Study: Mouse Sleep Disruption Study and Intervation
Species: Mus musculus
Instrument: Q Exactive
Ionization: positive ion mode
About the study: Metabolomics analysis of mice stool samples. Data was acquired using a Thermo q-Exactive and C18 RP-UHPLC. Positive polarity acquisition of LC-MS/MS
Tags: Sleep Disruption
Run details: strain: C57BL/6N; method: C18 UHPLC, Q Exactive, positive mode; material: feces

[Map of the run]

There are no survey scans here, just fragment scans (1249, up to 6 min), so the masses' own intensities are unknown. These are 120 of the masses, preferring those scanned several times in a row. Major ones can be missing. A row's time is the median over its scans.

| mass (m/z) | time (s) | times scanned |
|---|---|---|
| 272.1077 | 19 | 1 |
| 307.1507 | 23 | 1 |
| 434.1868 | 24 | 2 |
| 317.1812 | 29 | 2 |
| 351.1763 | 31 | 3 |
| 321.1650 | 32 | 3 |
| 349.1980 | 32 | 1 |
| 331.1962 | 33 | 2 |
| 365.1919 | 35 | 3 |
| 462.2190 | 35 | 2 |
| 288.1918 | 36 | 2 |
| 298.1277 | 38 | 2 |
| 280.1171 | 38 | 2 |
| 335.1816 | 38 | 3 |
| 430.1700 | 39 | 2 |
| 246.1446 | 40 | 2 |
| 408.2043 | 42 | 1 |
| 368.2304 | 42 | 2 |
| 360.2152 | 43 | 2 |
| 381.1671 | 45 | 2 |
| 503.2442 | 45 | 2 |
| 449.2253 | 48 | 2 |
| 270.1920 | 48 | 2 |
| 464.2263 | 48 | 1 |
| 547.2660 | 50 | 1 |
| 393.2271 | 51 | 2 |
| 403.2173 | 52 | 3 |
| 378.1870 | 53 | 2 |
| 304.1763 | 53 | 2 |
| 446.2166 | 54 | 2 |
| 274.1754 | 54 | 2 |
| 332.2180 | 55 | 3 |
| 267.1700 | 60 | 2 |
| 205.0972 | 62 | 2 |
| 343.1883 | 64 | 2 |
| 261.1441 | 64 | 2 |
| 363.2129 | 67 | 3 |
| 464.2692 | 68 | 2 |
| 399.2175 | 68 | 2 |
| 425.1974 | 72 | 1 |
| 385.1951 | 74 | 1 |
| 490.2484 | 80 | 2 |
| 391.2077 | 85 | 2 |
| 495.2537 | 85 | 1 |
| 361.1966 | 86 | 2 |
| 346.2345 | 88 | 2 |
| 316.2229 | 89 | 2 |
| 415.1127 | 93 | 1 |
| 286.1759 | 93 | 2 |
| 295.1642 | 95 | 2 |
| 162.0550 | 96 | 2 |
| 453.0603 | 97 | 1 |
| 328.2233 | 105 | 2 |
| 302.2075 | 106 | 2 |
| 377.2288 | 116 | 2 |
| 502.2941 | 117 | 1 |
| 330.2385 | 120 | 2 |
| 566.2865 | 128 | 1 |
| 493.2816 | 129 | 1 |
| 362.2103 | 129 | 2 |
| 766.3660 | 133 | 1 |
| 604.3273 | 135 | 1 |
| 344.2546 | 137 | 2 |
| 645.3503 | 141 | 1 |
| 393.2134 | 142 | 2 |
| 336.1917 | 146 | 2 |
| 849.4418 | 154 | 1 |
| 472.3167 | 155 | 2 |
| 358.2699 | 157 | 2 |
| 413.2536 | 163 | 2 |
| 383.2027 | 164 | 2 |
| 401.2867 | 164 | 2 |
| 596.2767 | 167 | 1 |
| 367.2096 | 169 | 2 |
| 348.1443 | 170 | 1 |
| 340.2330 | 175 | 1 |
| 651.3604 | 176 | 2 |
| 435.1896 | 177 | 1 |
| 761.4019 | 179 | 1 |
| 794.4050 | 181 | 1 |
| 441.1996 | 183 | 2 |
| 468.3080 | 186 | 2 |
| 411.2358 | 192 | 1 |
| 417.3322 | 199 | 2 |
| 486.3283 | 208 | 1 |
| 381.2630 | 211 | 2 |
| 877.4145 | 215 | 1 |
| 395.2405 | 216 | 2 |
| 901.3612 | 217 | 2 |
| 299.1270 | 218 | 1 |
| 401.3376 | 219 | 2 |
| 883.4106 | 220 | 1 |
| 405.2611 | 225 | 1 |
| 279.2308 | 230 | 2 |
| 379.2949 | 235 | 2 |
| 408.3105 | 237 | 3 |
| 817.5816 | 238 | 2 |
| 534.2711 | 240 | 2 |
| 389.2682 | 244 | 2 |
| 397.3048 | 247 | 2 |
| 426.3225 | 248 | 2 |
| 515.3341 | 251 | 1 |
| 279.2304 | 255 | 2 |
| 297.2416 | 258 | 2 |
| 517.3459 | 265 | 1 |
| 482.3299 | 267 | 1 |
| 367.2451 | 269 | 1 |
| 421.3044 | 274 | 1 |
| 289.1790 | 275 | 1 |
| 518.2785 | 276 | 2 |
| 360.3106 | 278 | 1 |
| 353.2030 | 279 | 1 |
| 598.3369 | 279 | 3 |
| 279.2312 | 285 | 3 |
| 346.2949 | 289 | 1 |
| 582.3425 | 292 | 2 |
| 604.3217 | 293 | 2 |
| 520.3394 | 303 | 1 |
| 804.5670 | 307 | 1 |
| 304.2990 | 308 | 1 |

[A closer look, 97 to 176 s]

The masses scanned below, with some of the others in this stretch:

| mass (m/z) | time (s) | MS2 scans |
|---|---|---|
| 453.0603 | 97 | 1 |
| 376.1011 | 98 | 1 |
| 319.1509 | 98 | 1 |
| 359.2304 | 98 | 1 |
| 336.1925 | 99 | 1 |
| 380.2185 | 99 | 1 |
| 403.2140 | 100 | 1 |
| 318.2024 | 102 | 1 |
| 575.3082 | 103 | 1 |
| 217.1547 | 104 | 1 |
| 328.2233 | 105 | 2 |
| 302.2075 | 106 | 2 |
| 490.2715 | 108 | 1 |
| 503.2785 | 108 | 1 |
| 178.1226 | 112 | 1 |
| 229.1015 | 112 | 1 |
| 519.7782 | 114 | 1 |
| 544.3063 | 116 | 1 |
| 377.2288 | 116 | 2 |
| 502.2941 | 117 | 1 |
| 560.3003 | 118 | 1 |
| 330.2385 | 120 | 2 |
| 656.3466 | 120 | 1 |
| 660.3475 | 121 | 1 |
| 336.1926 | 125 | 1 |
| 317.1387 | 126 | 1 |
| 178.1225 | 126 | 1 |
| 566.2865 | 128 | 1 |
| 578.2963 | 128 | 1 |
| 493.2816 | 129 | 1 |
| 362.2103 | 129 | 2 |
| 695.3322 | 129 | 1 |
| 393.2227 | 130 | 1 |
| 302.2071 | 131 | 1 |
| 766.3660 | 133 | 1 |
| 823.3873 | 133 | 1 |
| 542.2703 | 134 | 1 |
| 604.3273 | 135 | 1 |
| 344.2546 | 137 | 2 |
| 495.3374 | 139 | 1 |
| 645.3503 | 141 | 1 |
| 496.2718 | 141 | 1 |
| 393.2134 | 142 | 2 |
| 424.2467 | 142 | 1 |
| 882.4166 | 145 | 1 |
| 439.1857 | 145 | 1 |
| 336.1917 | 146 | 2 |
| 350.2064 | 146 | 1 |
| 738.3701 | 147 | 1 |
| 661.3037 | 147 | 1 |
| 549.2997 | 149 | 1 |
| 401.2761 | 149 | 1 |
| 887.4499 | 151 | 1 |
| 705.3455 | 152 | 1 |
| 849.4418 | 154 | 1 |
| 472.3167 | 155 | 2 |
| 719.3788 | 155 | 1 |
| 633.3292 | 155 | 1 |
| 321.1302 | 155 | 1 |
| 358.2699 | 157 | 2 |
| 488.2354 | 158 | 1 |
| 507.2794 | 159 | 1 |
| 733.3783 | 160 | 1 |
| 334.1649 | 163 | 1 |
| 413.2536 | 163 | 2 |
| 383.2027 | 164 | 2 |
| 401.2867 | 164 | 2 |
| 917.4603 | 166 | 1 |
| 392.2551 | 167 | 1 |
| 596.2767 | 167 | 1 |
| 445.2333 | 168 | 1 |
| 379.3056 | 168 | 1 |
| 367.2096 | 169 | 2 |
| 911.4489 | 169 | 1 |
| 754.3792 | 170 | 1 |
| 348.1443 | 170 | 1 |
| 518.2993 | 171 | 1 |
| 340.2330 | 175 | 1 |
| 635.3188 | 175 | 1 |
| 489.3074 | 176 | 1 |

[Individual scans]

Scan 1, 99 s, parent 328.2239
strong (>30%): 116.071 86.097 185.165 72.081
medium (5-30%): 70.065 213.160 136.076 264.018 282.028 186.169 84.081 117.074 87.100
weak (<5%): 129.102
Likely formula C16H29N3O4 ([M+H]+, ion C16H30N3O4+). Estimated probability 0.97. Likely class: Carboxylic acids and derivatives.
Assigned peaks: 213.160 = C11H21N2O2+ (loss of C5H9NO2) | 185.165 = C10H21N2O+ (loss of C6H9NO3) | 136.076 = C8H10NO+ (loss of C8H20N2O3) | 116.071 = C5H10NO2+ | 86.097 = C5H12N+ | 84.081 = C5H10N+ | 72.081 = C4H10N+ | 70.065 = C4H8N+
Structure candidates for C16H29N3O4 [M+H]+, most likely first: Ile-Val-Pro, CCC(C)C(N)C(=O)NC(C(=O)N1CCCC1C(=O)O)C(C)C 10% | Val-Ile-Pro, CCC(C)C(NC(=O)C(N)C(C)C)C(=O)N1CCCC1C(=O)O 8% | Leu-Val-Pro, CC(C)CC(N)C(=O)NC(C(=O)N1CCCC1C(=O)O)C(C)C 6% | Val-Leu-Pro, CC(C)CC(NC(=O)C(N)C(C)C)C(=O)N1CCCC1C(=O)O 4% | not listed 72%

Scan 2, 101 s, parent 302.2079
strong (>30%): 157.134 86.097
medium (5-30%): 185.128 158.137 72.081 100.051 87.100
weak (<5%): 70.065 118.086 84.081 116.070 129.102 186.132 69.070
Tentatively Ala-Ile-Val, CCC(C)C(NC(=O)C(C)N)C(=O)NC(C(=O)O)C(C)C or a related isomer (C14H27N3O4, [M+H]+). Estimated probability 0.57.
Assigned peaks: 185.128 = C9H17N2O2+ (loss of C5H11NO2) | 157.134 = C8H17N2O+ (loss of C6H11NO3) | 118.086 = C5H12NO2+ (loss of C9H16N2O2) | 100.051 = C3H6N3O+ | 86.097 = C5H12N+ | 84.081 = C5H10N+ | 72.081 = C4H10N+ | 70.065 = C4H8N+

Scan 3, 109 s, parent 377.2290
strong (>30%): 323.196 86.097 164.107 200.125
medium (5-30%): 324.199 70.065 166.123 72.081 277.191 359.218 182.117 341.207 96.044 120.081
Likely formula C17H32N2O7 ([M+H]+, ion C17H33N2O7+). Estimated probability 0.88.
Assigned peaks: 359.218 = C17H31N2O6+ (loss of H2O) | 341.207 = C17H29N2O5+ (loss of 2 H2O) | 323.196 = C17H27N2O4+ (loss of 3 H2O) | 277.191 = C16H25N2O2+ | 182.117 = C10H16NO2+ (loss of C7H17NO5) | 166.123 = C10H16NO+ | 164.107 = C10H14NO+ | 96.044 = C5H6NO+ | 86.097 = C5H12N+ | 72.081 = C4H10N+ | 70.065 = C4H8N+

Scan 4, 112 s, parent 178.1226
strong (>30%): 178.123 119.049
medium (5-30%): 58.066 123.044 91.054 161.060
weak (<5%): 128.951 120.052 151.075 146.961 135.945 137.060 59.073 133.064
[M]+ of C11H16NO, probably trimethyl(phenacyl)azanium, C[N+](C)(C)CC(=O)c1ccccc1. This scan alone may not settle the call. Estimated probability 0.72.
Assigned peaks: 178.123 = C11H16NO+ (precursor) | 119.049 = C8H7O+ (*CC(=O)c1ccccc1) | 91.054 = C7H7+ (loss of C4H9NO) | 58.066 = C3H8N+ dimethyliminium
Structure candidates for C11H16NO [M]+, most likely first: trimethyl(phenacyl)azanium, C[N+](C)(C)CC(=O)c1ccccc1 72% | not listed 28%

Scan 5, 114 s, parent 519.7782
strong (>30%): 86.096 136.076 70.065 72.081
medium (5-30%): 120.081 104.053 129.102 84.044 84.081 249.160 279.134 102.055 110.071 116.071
By mass alone: 116.071 C5H10NO2+, 102.055 C4H8NO2+, 86.096 C5H12N+, 84.081 C5H10N+, 84.044 C4H6NO+, 72.081 C4H10N+, 70.065 C4H8N+. Commonly read as 86.096 (leucine or isoleucine immonium), 84.081 (lysine or pipecolate immonium), 84.044 (glutamate or glutamine fragment), though other structures fit. Formula: undetermined. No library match.

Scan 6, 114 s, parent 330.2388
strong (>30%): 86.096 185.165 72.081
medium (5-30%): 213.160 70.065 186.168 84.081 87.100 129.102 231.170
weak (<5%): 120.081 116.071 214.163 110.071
Likely formula C16H31N3O4 ([M+H]+, ion C16H32N3O4+). Estimated probability 1.00. Likely class: Polypeptides.
Assigned peaks: 231.170 = C11H23N2O3+ (loss of C5H9NO) | 213.160 = C11H21N2O2+ (loss of C5H11NO2) | 185.165 = C10H21N2O+ (loss of C6H11NO3) | 86.096 = C5H12N+ | 84.081 = C5H10N+ | 72.081 = C4H10N+ | 70.065 = C4H8N+
Structure candidates for C16H31N3O4 [M+H]+, most likely first: Leu-Val-Val, CC(C)CC(N)C(=O)NC(C(=O)NC(C(=O)O)C(C)C)C(C)C 11% | Ile-Val-Val, CCC(C)C(N)C(=O)NC(C(=O)NC(C(=O)O)C(C)C)C(C)C 5% | Val-Ile-Val, CCC(C)C(NC(=O)C(N)C(C)C)C(=O)NC(C(=O)O)C(C)C 5% | Val-Leu-Val, CC(C)CC(NC(=O)C(N)C(C)C)C(=O)NC(C(=O)O)C(C)C 3% | not listed 76%

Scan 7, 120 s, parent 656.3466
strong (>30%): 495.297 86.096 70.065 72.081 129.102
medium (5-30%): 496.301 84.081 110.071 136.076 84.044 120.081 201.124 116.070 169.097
Tentative composition C26H54N7O8S2+. Another ion of the same compound would help confirm this. Estimated probability 0.72.
Assigned peaks: 201.124 = C9H17N2O3+ | 169.097 = C8H13N2O2+ | 136.076 = C8H10NO+ | 116.070 = C5H10NO2+ | 110.071 = C5H8N3+ | 86.096 = C5H12N+ | 84.081 = C5H10N+ | 84.044 = C4H6NO+ | 72.081 = C4H10N+ | 70.065 = C4H8N+

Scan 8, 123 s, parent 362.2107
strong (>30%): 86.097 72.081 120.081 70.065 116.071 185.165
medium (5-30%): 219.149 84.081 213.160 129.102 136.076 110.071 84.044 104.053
Likely formula C16H31N3O4S ([M+H]+, ion C16H32N3O4S+). Estimated probability 0.87.
Assigned peaks: 219.149 = C13H19N2O+ | 213.160 = C11H21N2O2+ (loss of C5H11NO2S) | 185.165 = C10H21N2O+ (loss of C6H11NO3S) | 136.076 = C8H10NO+ | 116.071 = C5H10NO2+ | 110.071 = C5H8N3+ | 104.053 = C4H10NS+ | 86.097 = C5H12N+ | 84.081 = C5H10N+ | 84.044 = C4H6NO+ | 72.081 = C4H10N+ | 70.065 = C4H8N+

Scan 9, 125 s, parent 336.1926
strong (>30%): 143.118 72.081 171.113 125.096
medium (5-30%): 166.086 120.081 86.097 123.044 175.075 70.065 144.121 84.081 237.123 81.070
Tentatively Ala-Val-Phe, CC(N)C(=O)NC(C(=O)NC(Cc1ccccc1)C(=O)O)C(C)C or a related isomer (C17H25N3O4, [M+H]+). Estimated probability 0.53. Likely class: Polypeptides.
Assigned peaks: 237.123 = C12H17N2O3+ (loss of C5H9NO) | 175.075 = C11H11O2+ (loss of C6H15N3O2) | 171.113 = C8H15N2O2+ (loss of C9H11NO2) | 166.086 = C9H12NO2+ (loss of C8H14N2O2) | 143.118 = C7H15N2O+ (loss of C10H11NO3) | 125.096 = C8H13O+ | 123.044 = C7H7O2+ | 86.097 = C5H12N+ | 84.081 = C5H10N+ | 81.070 = C6H9+ | 72.081 = C4H10N+ | 70.065 = C4H8N+
Structure candidates for C17H25N3O4 [M+H]+, most likely first: Ala-Val-Phe, CC(N)C(=O)NC(C(=O)NC(Cc1ccccc1)C(=O)O)C(C)C 25% | Val-Ala-Phe, CC(NC(=O)C(N)C(C)C)C(=O)NC(Cc1ccccc1)C(=O)O 7% | not listed 68%

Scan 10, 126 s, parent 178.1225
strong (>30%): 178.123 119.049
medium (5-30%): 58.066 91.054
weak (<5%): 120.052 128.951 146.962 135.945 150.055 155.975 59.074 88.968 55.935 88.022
[M]+ of C11H16NO, probably trimethyl(phenacyl)azanium, C[N+](C)(C)CC(=O)c1ccccc1. This scan alone may not settle the call. Estimated probability 0.72.
Assigned peaks: 178.123 = C11H16NO+ (precursor) | 119.049 = C8H7O+ (*CC(=O)c1ccccc1) | 91.054 = C7H7+ (loss of C4H9NO) | 58.066 = C3H8N+ dimethyliminium
Structure candidates for C11H16NO [M]+, most likely first: trimethyl(phenacyl)azanium, C[N+](C)(C)CC(=O)c1ccccc1 72% | not listed 28%

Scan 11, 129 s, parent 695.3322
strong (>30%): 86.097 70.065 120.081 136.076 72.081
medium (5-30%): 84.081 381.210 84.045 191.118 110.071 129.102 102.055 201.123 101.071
By mass alone: 102.055 C4H8NO2+, 101.071 C4H9N2O+, 86.097 C5H12N+, 84.081 C5H10N+, 84.045 C4H6NO+, 72.081 C4H10N+, 70.065 C4H8N+. Commonly read as 86.097 (leucine or isoleucine immonium), 84.081 (lysine or pipecolate immonium), 84.045 (glutamate or glutamine fragment), though other structures fit. Formula: undetermined. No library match.

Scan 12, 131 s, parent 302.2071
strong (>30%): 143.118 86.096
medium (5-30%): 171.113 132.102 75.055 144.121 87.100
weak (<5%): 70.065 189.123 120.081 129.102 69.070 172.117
Likely formula C14H27N3O4 ([M+H]+, ion C14H28N3O4+). Estimated probability 0.99.
Assigned peaks: 189.123 = C8H17N2O3+ (loss of C6H11NO) | 171.113 = C8H15N2O2+ (loss of C6H13NO2) | 143.118 = C7H15N2O+ (loss of C7H13NO3) | 132.102 = C6H14NO2+ (loss of C8H14N2O2) | 86.096 = C5H12N+ | 75.055 = C2H7N2O+ | 70.065 = C4H8N+
Structure candidates for C14H27N3O4 [M+H]+, most likely first: Gly-Ile-Ile, CCC(C)C(NC(=O)C(NC(=O)CN)C(C)CC)C(=O)O 17% | Gly-Leu-Ile, CCC(C)C(NC(=O)C(CC(C)C)NC(=O)CN)C(=O)O 5% | Gly-Ile-Leu, CCC(C)C(NC(=O)CN)C(=O)NC(CC(C)C)C(=O)O 4% | not listed 74%

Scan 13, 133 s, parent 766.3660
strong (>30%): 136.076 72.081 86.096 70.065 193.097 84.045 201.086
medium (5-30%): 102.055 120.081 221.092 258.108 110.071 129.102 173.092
By mass alone: 173.092 C7H13N2O3+, 102.055 C4H8NO2+, 86.096 C5H12N+, 84.045 C4H6NO+, 72.081 C4H10N+, 70.065 C4H8N+. Commonly read as 86.096 (leucine or isoleucine immonium), 84.045 (glutamate or glutamine fragment), 70.065 (proline immonium), though other structures fit. Formula: undetermined. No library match.

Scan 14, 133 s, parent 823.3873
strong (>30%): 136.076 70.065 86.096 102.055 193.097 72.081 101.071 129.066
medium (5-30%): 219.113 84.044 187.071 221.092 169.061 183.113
By mass alone: 129.066 C5H9N2O2+, 102.055 C4H8NO2+, 101.071 C4H9N2O+, 86.096 C5H12N+, 84.044 C4H6NO+, 72.081 C4H10N+, 70.065 C4H8N+. Commonly read as 86.096 (leucine or isoleucine immonium), 84.044 (glutamate or glutamine fragment), 70.065 (proline immonium), though other structures fit. Formula: undetermined. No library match.

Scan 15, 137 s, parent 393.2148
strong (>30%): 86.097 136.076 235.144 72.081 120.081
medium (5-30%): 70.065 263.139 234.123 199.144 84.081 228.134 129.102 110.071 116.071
Tentatively Asn-Leu-Phe, CC(C)CC(NC(=O)C(N)CC(N)=O)C(=O)NC(Cc1ccccc1)C(=O)O or a related isomer (C19H28N4O5, [M+H]+). Estimated probability 0.52. Likely class: Polypeptides.
Assigned peaks: 263.139 = C14H19N2O3+ (loss of C5H10N2O2) | 235.144 = C13H19N2O2+ (loss of C6H10N2O3) | 234.123 = C12H16N3O2+ (loss of C7H13NO3) | 228.134 = C10H18N3O3+ (loss of C9H11NO2) | 199.144 = C10H19N2O2+ (loss of C9H10N2O3) | 136.076 = C8H10NO+ | 116.071 = C5H10NO2+ | 110.071 = C5H8N3+ | 86.097 = C5H12N+ | 84.081 = C5H10N+ | 72.081 = C4H10N+ | 70.065 = C4H8N+

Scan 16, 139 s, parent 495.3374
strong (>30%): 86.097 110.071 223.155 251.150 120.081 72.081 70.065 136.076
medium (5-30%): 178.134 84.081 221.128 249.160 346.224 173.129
By mass alone: 86.097 C5H12N+, 84.081 C5H10N+, 72.081 C4H10N+, 70.065 C4H8N+. Commonly read as 86.097 (leucine or isoleucine immonium), 84.081 (lysine or pipecolate immonium), 70.065 (proline immonium), though other structures fit. Formula: undetermined. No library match.

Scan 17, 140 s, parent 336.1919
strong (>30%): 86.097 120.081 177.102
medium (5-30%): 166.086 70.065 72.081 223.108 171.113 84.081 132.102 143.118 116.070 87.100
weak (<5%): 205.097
Tentatively Ile-Gly-Phe, CCC(C)C(N)C(=O)NCC(=O)NC(Cc1ccccc1)C(=O)O or a related isomer (C17H25N3O4, [M+H]+). Estimated probability 0.59. Likely class: Polypeptides.
Assigned peaks: 223.108 = C11H15N2O3+ (loss of C6H11NO) | 205.097 = C11H13N2O2+ (loss of C6H13NO2) | 177.102 = C10H13N2O+ (loss of C7H13NO3) | 171.113 = C8H15N2O2+ (loss of C9H11NO2) | 166.086 = C9H12NO2+ (loss of C8H14N2O2) | 143.118 = C7H15N2O+ (loss of C10H11NO3) | 132.102 = C6H14NO2+ | 116.070 = C5H10NO2+ | 86.097 = C5H12N+ | 84.081 = C5H10N+ | 72.081 = C4H10N+ | 70.065 = C4H8N+

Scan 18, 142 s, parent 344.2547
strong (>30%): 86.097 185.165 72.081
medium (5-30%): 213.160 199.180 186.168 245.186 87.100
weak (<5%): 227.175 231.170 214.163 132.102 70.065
Likely formula C17H33N3O4 ([M+H]+, ion C17H34N3O4+). Estimated probability 0.99. Likely class: Polypeptides.
Assigned peaks: 245.186 = C12H25N2O3+ (loss of C5H9NO) | 231.170 = C11H23N2O3+ (loss of C6H11NO) | 227.175 = C12H23N2O2+ (loss of C5H11NO2) | 213.160 = C11H21N2O2+ (loss of C6H13NO2) | 199.180 = C11H23N2O+ (loss of C6H11NO3) | 185.165 = C10H21N2O+ (loss of C7H13NO3) | 86.097 = C5H12N+ | 72.081 = C4H10N+
Structure candidates for C17H33N3O4 [M+H]+, most likely first: Val-Ile-Ile, CCC(C)C(NC(=O)C(NC(=O)C(N)C(C)C)C(C)CC)C(=O)O 6% | Val-Ile-Leu, CCC(C)C(NC(=O)C(N)C(C)C)C(=O)NC(CC(C)C)C(=O)O 4% | Val-Leu-Ile, CCC(C)C(NC(=O)C(CC(C)C)NC(=O)C(N)C(C)C)C(=O)O 3% | not listed 87%

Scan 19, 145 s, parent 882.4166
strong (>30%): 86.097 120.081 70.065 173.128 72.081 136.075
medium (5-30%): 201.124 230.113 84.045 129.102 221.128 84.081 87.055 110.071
Tentative composition C50H56N7O8+. Estimated probability 0.60.
Assigned peaks: 230.113 = C9H16N3O4+ | 221.128 = C12H17N2O2+ | 201.124 = C9H17N2O3+ | 173.128 = C8H17N2O2+ | 136.075 = C8H10NO+ | 110.071 = C5H8N3+ | 87.055 = C3H7N2O+ | 86.097 = C5H12N+ | 84.081 = C5H10N+ | 84.045 = C4H6NO+ | 72.081 = C4H10N+ | 70.065 = C4H8N+

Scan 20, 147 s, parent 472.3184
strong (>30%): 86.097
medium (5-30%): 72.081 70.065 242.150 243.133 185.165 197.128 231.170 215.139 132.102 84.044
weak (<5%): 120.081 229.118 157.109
By mass alone: 86.097 C5H12N+, 84.044 C4H6NO+, 72.081 C4H10N+, 70.065 C4H8N+. Commonly read as 86.097 (leucine or isoleucine immonium), 70.065 (proline immonium), though other structures fit. Formula: undetermined. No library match.

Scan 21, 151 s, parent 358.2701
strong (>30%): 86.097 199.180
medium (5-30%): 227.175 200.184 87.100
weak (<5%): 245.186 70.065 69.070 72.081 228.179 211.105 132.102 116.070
Likely formula C18H35N3O4 ([M+H]+, ion C18H36N3O4+). Estimated probability 0.99.
Assigned peaks: 245.186 = C12H25N2O3+ (loss of C6H11NO) | 227.175 = C12H23N2O2+ (loss of C6H13NO2) | 199.180 = C11H23N2O+ (loss of C7H13NO3) | 86.097 = C5H12N+
Structure candidates for C18H35N3O4 [M+H]+, most likely first: Leu-leu-leu, CC(C)CC(N)C(=O)NC(CC(C)C)C(=O)NC(CC(C)C)C(=O)O 15% | Ile-Ile-Ile, CCC(C)C(N)C(=O)NC(C(=O)NC(C(=O)O)C(C)CC)C(C)CC 4% | not listed 81%

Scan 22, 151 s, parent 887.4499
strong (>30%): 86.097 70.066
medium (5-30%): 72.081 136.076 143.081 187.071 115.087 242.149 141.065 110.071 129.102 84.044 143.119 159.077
By mass alone: 143.081 C6H11N2O2+, 141.065 C6H9N2O2+, 115.087 C5H11N2O+, 86.097 C5H12N+, 84.044 C4H6NO+, 72.081 C4H10N+, 70.066 C4H8N+. Commonly read as 86.097 (leucine or isoleucine immonium), 70.066 (proline immonium), though other structures fit. Formula: undetermined. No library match.

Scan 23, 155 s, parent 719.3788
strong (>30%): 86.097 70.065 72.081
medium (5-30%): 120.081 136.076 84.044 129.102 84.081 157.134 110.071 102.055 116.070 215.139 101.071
By mass alone: 116.070 C5H10NO2+, 102.055 C4H8NO2+, 101.071 C4H9N2O+, 86.097 C5H12N+, 84.081 C5H10N+, 84.044 C4H6NO+, 72.081 C4H10N+, 70.065 C4H8N+. Commonly read as 86.097 (leucine or isoleucine immonium), 70.065 (proline immonium), though other structures fit. Formula: undetermined. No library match.

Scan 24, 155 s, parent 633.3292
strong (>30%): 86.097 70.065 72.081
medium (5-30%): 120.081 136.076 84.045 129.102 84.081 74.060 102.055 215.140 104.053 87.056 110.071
By mass alone: 102.055 C4H8NO2+, 87.056 C3H7N2O+, 86.097 C5H12N+, 84.081 C5H10N+, 84.045 C4H6NO+, 74.060 C3H8NO+, 72.081 C4H10N+, 70.065 C4H8N+. Commonly read as 86.097 (leucine or isoleucine immonium), 84.045 (glutamate or glutamine fragment), 70.065 (proline immonium), though other structures fit. Formula: undetermined. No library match.

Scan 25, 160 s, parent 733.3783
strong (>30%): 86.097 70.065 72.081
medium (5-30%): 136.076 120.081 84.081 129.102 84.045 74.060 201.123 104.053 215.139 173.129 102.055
By mass alone: 102.055 C4H8NO2+, 86.097 C5H12N+, 84.081 C5H10N+, 84.045 C4H6NO+, 74.060 C3H8NO+, 72.081 C4H10N+, 70.065 C4H8N+. Commonly read as 86.097 (leucine or isoleucine immonium), 84.081 (lysine or pipecolate immonium), 70.065 (proline immonium), though other structures fit. Formula: undetermined. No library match.

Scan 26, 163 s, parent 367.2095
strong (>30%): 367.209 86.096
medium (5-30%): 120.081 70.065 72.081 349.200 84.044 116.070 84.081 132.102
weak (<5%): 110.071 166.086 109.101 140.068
Precursor loses H2O to 349.200. By mass alone: 116.070 C5H10NO2+, 109.101 C8H13+, 86.096 C5H12N+, 84.081 C5H10N+, 84.044 C4H6NO+, 72.081 C4H10N+, 70.065 C4H8N+. Commonly read as 86.096 (leucine or isoleucine immonium), 84.044 (glutamate or glutamine fragment), 70.065 (proline immonium), though other structures fit. Formula: undetermined. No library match.

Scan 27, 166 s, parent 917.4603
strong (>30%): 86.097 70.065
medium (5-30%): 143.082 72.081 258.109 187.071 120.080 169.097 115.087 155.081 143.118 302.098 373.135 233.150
By mass alone: 115.087 C5H11N2O+, 86.097 C5H12N+, 72.081 C4H10N+, 70.065 C4H8N+. Commonly read as 86.097 (leucine or isoleucine immonium), 70.065 (proline immonium), though other structures fit. Formula: undetermined. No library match.

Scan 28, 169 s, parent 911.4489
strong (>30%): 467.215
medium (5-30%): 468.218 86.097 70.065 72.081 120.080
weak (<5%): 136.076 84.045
By mass alone: 86.097 C5H12N+, 72.081 C4H10N+, 70.065 C4H8N+. Commonly read as 86.097 (leucine or isoleucine immonium), though other structures fit. Formula: undetermined. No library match.

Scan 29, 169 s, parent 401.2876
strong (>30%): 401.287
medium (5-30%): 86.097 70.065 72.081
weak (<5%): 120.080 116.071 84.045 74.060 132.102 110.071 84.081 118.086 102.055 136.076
By mass alone: 116.071 C5H10NO2+, 86.097 C5H12N+, 84.081 C5H10N+, 84.045 C4H6NO+, 74.060 C3H8NO+, 72.081 C4H10N+, 70.065 C4H8N+. Commonly read as 86.097 (leucine or isoleucine immonium), 70.065 (proline immonium), though other structures fit. Formula: undetermined. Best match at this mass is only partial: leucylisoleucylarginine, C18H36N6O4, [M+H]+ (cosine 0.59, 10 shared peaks).

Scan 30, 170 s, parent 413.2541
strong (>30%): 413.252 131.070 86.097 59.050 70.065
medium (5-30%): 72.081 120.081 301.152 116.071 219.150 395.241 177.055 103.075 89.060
Tentative composition C23H33N4O3+. Another ion of the same compound would help confirm this. Estimated probability 0.66.
Assigned peaks: 413.252 = C23H33N4O3+ (precursor) | 219.150 = C13H19N2O+ (loss of C10H14N2O2) | 177.055 = C10H9O3+ | 131.070 = C6H11O3+ | 116.071 = C5H10NO2+ | 103.075 = C5H11O2+ | 86.097 = C5H12N+ | 72.081 = C4H10N+ | 70.065 = C4H8N+ | 59.050 = C3H7O+

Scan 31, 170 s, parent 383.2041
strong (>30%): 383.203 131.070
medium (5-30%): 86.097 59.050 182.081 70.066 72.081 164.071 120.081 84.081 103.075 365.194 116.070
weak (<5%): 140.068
Precursor loses H2O to 365.194. By mass alone: 116.070 C5H10NO2+, 86.097 C5H12N+, 84.081 C5H10N+, 72.081 C4H10N+, 70.066 C4H8N+, 59.050 C3H7O+. Commonly read as 86.097 (leucine or isoleucine immonium), 84.081 (lysine or pipecolate immonium), 70.066 (proline immonium), though other structures fit. Formula: undetermined. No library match.

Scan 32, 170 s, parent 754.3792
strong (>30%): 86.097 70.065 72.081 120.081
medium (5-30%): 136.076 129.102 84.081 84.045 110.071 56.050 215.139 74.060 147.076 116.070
By mass alone: 147.076 C5H11N2O3+, 116.070 C5H10NO2+, 86.097 C5H12N+, 84.081 C5H10N+, 84.045 C4H6NO+, 74.060 C3H8NO+, 72.081 C4H10N+, 70.065 C4H8N+, 56.050 C3H6N+. Commonly read as 86.097 (leucine or isoleucine immonium), 70.065 (proline immonium), though other structures fit. Formula: undetermined. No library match.

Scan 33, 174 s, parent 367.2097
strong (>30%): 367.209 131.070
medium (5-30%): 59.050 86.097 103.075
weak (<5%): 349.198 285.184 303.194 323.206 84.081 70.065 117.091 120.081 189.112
Precursor loses H2O to 349.198, CH2O2 + H2O to 303.194. By mass alone: 86.097 C5H12N+, 84.081 C5H10N+, 70.065 C4H8N+, 59.050 C3H7O+. Commonly read as 86.097 (leucine or isoleucine immonium), though other structures fit. Formula: undetermined. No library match.

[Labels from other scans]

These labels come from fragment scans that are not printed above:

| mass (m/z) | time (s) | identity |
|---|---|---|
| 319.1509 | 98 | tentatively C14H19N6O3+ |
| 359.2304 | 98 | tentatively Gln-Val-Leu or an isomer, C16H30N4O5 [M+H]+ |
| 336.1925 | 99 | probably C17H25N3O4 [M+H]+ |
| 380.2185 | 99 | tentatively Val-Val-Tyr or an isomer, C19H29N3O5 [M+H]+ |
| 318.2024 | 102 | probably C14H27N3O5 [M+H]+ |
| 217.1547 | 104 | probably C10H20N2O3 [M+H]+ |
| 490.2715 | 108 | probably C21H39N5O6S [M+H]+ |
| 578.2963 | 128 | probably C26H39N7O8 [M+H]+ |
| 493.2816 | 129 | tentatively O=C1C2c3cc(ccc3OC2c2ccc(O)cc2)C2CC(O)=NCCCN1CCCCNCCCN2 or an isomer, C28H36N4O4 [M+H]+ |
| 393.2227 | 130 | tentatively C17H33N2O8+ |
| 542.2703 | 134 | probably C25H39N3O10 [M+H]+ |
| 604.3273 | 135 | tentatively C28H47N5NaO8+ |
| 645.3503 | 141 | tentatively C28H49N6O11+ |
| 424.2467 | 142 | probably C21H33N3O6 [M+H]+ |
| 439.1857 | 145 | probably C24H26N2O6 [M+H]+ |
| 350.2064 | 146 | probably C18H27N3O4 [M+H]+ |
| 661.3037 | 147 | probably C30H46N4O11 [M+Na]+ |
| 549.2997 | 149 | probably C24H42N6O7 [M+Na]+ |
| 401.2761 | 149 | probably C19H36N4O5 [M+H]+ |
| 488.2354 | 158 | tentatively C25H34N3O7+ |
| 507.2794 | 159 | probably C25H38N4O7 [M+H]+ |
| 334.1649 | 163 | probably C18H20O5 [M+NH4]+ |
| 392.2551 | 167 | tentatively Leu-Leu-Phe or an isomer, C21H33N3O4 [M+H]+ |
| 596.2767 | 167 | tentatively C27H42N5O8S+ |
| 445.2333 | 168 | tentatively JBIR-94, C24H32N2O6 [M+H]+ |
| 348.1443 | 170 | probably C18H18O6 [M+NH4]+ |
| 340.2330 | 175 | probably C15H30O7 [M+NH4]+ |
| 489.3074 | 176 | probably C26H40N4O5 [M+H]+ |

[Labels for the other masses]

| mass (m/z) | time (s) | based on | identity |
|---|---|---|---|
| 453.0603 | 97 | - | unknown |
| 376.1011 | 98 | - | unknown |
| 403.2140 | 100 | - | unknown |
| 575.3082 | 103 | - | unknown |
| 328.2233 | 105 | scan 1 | probably C16H29N3O4 [M+H]+ |
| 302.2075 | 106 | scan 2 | tentatively Ala-Ile-Val or an isomer, C14H27N3O4 [M+H]+ |
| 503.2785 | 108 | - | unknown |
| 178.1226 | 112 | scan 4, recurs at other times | likely trimethyl(phenacyl)azanium, C11H16NO [M]+ (perhaps background, or a peak's tail) |
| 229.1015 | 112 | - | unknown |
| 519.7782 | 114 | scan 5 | unknown |
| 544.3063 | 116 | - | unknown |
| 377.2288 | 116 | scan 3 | probably C17H32N2O7 [M+H]+ |
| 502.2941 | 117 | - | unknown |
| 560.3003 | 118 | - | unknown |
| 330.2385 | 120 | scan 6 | probably C16H31N3O4 [M+H]+ |
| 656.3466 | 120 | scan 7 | tentatively C26H54N7O8S2+ |
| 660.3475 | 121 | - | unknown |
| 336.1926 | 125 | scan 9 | tentatively Ala-Val-Phe or an isomer, C17H25N3O4 [M+H]+ |
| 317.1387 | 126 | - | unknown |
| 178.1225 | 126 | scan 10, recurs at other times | likely trimethyl(phenacyl)azanium, C11H16NO [M]+ (perhaps background, or a peak's tail) |
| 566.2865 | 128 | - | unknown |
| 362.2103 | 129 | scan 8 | probably C16H31N3O4S [M+H]+ |
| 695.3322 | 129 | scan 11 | unknown |
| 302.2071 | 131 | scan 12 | probably C14H27N3O4 [M+H]+ |
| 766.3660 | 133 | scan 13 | unknown |
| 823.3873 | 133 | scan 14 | unknown |
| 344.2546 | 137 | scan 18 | probably C17H33N3O4 [M+H]+ |
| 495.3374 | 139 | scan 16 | unknown |
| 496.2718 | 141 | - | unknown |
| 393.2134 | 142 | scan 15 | tentatively Asn-Leu-Phe or an isomer, C19H28N4O5 [M+H]+ |
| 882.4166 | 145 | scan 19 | tentatively C50H56N7O8+ |
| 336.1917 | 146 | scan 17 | tentatively Ile-Gly-Phe or an isomer, C17H25N3O4 [M+H]+ |
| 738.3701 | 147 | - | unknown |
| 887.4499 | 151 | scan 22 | unknown |
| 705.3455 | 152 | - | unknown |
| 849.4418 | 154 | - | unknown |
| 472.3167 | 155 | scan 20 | unknown |
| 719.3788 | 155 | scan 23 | unknown |
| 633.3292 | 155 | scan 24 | unknown |
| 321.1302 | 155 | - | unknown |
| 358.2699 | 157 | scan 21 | probably C18H35N3O4 [M+H]+ |
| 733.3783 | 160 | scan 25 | unknown |
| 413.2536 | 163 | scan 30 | tentatively C23H33N4O3+ |
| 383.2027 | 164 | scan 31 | unknown |
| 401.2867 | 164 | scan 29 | unknown |
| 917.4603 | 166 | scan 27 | unknown |
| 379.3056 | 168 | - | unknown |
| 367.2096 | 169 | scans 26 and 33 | unknown |
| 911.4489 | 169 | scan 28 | unknown |
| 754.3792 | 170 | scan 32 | unknown |
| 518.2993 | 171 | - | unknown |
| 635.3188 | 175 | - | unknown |